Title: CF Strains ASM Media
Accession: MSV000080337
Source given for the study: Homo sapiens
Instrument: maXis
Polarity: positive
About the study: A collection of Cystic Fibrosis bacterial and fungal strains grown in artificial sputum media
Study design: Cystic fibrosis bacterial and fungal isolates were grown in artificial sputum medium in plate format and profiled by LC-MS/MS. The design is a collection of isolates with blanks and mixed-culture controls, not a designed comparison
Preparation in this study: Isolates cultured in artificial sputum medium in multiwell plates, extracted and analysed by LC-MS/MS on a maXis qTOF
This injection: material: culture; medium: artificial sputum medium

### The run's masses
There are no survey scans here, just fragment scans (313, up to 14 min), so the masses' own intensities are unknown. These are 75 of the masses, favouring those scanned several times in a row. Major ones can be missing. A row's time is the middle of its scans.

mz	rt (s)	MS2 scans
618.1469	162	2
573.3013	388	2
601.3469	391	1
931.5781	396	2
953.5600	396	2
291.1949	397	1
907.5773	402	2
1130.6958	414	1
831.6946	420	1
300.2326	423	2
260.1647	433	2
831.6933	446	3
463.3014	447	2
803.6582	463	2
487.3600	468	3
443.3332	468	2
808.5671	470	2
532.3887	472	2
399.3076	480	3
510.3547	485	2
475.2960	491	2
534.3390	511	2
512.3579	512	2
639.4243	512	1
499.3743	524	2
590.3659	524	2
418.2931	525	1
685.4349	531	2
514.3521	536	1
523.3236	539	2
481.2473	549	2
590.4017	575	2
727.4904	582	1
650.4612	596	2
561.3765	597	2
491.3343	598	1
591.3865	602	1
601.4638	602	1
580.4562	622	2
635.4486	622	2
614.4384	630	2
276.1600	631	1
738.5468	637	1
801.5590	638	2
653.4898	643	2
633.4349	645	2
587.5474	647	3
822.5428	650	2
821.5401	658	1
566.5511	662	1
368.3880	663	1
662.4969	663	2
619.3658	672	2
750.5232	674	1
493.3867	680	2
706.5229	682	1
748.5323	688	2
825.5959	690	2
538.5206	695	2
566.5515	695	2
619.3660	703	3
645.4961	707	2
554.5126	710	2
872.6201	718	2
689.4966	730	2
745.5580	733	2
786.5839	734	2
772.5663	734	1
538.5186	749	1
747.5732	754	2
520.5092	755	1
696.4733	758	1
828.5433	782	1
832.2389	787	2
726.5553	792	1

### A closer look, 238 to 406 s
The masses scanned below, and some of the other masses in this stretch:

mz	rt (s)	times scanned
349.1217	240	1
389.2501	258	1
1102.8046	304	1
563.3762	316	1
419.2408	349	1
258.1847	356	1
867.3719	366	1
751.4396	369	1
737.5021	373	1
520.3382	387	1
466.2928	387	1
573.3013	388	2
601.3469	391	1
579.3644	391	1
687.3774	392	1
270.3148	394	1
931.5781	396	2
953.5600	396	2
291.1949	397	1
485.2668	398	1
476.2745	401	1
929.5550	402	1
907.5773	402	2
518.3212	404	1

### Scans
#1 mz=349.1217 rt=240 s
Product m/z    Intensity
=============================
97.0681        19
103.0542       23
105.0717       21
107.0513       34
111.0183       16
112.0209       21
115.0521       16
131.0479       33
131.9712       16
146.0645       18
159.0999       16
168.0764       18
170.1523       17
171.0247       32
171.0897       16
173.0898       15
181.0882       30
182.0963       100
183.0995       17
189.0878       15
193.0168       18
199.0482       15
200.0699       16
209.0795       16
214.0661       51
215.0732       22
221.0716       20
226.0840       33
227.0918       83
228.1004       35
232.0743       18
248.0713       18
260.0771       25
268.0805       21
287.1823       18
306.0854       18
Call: Mass differences fit C6H8O6 to 173.0898. Fragments with one fitting formula: 111.0183 C4H3N2O2+, 103.0542 C8H7+. No confident formula. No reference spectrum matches.

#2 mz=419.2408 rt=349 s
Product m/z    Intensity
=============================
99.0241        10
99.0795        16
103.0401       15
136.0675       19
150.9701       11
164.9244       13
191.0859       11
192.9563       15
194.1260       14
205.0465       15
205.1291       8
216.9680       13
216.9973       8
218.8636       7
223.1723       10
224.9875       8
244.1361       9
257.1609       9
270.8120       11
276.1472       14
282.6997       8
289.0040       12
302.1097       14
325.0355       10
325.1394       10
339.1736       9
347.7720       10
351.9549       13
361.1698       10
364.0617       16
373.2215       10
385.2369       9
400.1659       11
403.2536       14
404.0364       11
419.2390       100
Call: Best ion formula, uncertain: C22H36NaO6+. Another ion of the same compound would help confirm this.

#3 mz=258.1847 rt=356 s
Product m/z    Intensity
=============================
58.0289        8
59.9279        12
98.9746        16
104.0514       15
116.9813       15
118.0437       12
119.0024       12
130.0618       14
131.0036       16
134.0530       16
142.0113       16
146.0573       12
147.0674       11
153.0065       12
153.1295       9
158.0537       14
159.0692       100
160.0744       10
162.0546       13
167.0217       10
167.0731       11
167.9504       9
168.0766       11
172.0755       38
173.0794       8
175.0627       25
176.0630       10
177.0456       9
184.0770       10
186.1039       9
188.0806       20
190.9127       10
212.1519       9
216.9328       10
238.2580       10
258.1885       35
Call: Likely formula C17H23NO ([M+H]+, ion C17H24NO+). Much of the strong signal is not assigned to this ion.

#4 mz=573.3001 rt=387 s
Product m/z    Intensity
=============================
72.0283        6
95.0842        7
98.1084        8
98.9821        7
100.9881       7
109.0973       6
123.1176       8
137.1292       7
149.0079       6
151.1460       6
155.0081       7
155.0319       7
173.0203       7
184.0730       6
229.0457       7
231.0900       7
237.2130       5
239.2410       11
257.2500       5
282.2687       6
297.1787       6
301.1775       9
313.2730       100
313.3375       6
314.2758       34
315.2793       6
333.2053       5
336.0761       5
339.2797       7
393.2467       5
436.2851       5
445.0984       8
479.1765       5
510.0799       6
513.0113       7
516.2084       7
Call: Tentatively the lipid LPI 16:0 (C25H49O12P, [M+H]+). A better scan would help confirm this.
Peaks: 393.2467 C19H37O8+ | 313.2730 C19H37O3+ | 229.0457 C6H14O7P+ | 173.0203 C3H10O6P+ | 149.0079 C4H5O6+ | 123.1176 C9H15+ | 100.9881 C3HO4+

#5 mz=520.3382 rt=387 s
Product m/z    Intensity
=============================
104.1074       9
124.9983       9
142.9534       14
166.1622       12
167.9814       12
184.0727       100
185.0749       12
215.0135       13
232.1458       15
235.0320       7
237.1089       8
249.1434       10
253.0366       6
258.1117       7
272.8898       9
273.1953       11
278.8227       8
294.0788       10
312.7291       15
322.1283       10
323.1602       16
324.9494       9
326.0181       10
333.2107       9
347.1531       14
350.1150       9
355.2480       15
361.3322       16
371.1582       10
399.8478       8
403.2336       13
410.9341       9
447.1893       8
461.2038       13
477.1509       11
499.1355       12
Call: lysophosphatidylcholine; LPC 18:2; C26H50NO7P; [M+H]+. Double-bond position and branching are not determined.
Peaks: 361.3322 C21H45O4+ | 323.1602 C14H28O6P+ | 184.0727 C5H15NO4P+ | 142.9534 C4O4P+ | 104.1074 C5H14NO+

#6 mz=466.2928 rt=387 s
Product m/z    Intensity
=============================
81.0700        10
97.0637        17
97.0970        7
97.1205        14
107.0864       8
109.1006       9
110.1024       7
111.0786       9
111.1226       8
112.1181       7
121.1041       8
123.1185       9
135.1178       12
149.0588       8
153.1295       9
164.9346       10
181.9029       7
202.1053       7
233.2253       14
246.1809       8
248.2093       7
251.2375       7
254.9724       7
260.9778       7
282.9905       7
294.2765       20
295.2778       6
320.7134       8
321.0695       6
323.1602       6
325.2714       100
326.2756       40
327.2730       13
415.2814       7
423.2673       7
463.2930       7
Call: lysophosphatidylethanolamine; LPE 17:1; C22H44NO7P; [M+H]+. The chain is known only by its carbons and double bonds.
Peaks: 325.2714 C20H37O3+ | 323.1602 C14H28O6P+ | 251.2375 C17H31O+ | 233.2253 C17H29+ | 149.0588 C9H9O2+ | 135.1178 C10H15+ | 109.1006 C8H13+ | 107.0864 C8H11+ | 97.0637 C6H9O+ | 81.0700 C6H9+

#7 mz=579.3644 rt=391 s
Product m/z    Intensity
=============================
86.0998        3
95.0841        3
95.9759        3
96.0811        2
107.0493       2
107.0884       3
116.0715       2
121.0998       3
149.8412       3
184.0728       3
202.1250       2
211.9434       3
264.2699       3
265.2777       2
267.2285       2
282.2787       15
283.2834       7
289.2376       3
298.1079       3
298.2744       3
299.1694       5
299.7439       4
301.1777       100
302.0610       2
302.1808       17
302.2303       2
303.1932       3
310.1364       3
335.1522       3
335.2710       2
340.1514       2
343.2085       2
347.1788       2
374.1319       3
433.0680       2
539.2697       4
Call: Composition C34H52NaO6+; not identified further. A better scan would help confirm this.

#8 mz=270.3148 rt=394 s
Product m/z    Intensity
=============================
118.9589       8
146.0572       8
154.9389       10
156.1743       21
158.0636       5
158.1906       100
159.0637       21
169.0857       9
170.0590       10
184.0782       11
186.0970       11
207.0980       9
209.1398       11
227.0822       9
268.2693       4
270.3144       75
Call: Composition C18H40N+; not identified further.
Peaks: 270.3144 precursor | 158.1906 C10H24N+ | 156.1743 C10H22N+

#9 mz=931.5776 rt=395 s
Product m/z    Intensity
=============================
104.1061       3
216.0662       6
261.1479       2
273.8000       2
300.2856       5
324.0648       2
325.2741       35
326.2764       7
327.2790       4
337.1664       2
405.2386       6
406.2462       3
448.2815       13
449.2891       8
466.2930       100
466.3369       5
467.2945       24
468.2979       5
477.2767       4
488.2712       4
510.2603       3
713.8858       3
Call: Best ion formula, uncertain: C44H89N2O14P2+. Class: Glycerophospholipids.
Peaks: 216.0662 C12H10NO3+

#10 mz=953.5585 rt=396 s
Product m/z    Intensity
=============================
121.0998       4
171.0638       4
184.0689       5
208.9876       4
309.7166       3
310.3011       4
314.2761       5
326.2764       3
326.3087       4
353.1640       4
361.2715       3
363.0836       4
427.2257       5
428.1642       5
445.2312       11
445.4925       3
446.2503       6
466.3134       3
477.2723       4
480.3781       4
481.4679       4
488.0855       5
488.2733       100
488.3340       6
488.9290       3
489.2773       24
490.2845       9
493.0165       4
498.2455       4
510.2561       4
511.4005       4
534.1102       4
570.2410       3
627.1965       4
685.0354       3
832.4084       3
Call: Probably LPE 17:1, C22H44NO7P, as [2M+Na]+. Another ion of the same compound would help confirm this.
Peaks: 627.1965 C23H42NaO14P2+

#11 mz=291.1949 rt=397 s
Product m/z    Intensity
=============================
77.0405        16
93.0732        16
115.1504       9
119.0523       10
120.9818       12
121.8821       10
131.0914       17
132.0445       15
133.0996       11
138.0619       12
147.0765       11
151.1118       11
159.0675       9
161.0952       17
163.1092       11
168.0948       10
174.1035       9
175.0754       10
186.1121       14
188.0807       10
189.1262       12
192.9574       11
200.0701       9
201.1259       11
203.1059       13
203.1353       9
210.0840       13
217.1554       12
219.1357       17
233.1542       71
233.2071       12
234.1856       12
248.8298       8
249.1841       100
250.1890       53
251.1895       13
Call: Best ion formula, uncertain: C18H27O3+. Much of the strong signal is not assigned to this ion.

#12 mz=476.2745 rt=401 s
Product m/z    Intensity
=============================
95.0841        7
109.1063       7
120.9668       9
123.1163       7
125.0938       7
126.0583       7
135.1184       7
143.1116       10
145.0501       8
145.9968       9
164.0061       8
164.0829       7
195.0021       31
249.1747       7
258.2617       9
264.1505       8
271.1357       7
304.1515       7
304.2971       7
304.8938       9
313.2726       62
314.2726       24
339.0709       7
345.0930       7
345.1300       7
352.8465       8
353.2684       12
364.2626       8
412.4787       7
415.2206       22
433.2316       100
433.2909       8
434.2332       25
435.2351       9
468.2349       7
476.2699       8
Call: Composition C21H44NNaO7P+; not identified further.
Peaks: 476.2699 precursor | 433.2316 C19H39NaO7P+ | 415.2206 C19H37NaO6P+ | 364.2626 C18H39NO4P+ | 353.2684 C19H38NaO4+ | 313.2726 C19H37O3+ | 304.2971 C19H39NNa+ | 304.1515 C10H27NO7P+ | 195.0021 C3H9NaO6P+ | 145.9968 C2H6NNaO3P+ | 145.0501 C6H9O4+ | 125.0938 C6H14NaO+ | 123.1163 C9H15+

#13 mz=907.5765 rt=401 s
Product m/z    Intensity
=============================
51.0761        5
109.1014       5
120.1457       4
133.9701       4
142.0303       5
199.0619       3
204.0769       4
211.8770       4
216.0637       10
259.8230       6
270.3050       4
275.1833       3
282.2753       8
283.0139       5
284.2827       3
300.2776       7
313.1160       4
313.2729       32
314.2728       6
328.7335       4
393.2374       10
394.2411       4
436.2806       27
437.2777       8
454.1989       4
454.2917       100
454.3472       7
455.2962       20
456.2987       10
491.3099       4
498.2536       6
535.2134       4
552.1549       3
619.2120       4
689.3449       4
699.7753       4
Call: Composition C42H89N2O14P2+; not identified further.
Peaks: 436.2806 C21H43NO6P+ | 313.2729 C19H37O3+ | 109.1014 C8H13+

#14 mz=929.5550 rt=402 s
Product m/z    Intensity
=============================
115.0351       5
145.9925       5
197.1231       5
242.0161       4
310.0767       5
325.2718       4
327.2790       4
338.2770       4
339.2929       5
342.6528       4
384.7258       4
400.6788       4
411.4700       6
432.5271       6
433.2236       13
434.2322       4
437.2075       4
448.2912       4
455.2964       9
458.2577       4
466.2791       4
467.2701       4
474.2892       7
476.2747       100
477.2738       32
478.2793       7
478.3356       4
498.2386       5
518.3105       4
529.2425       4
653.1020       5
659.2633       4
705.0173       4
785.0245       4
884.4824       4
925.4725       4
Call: Best ion formula, uncertain: C42H88N2NaO14P2+. Another ion of the same compound would help confirm this.
Peaks: 659.2633 C24H50N2NaO13P2+ | 411.4700 C27H59N2+

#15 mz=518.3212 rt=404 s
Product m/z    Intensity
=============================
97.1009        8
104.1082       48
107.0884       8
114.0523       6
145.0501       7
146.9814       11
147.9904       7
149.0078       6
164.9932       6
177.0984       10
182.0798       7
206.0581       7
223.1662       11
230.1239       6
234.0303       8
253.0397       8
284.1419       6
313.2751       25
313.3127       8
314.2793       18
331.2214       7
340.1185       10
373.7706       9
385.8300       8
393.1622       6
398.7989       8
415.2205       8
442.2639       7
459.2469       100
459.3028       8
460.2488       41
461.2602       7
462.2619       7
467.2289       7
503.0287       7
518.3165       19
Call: Probably LPC 16:0, C24H50NO7P, as [M+Na]+.
Peaks: 518.3165 precursor | 462.2619 C20H42NNaO7P+ | 461.2602 C21H43NaO7P+ | 459.2469 C21H41NaO7P+ | 415.2205 C19H37NaO6P+ | 313.3127 C20H41O2+ | 313.2751 C19H37O3+ | 223.1662 C12H24NaO2+ | 164.9932 C2H7NaO5P+ | 146.9814 C2H5NaO4P+ | 145.0501 C6H9O4+ | 114.0523 C3H9NNaO2+ | 104.1082 C5H14NO+ | 97.1009 C7H13+

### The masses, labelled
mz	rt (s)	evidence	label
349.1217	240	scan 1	no label
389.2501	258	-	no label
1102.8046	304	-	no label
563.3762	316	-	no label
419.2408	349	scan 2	tentatively C22H36NaO6+
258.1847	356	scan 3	probably C17H23NO [M+H]+ (the spectrum may be mixed)
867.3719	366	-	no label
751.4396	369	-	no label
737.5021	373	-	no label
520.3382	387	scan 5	LPC 18:2, C26H50NO7P [M+H]+
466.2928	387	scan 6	LPE 17:1, C22H44NO7P [M+H]+
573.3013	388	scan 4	tentatively LPI 16:0, C25H49O12P [M+H]+
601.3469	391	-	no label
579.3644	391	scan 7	probably C34H52NaO6+
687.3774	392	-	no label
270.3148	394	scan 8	C18H40N+
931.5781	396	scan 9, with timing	probably [2M+H]+ of the molecule that gives 953.5600 (likely LPE 17:1)
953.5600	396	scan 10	likely LPE 17:1, C22H44NO7P [2M+Na]+
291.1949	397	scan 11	tentatively C18H27O3+ (the spectrum may be mixed)
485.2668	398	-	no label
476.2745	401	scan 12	C21H44NNaO7P+
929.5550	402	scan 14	tentatively C42H88N2NaO14P2+
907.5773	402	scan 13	C42H89N2O14P2+
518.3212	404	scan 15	likely LPC 16:0, C24H50NO7P [M+Na]+

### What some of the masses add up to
- At 396 s, 2 masses probably come from one molecule, likely LPE 17:1 (C22H44NO7P): 953.5600 [2M+Na]+ and 931.5781 [2M+H]+.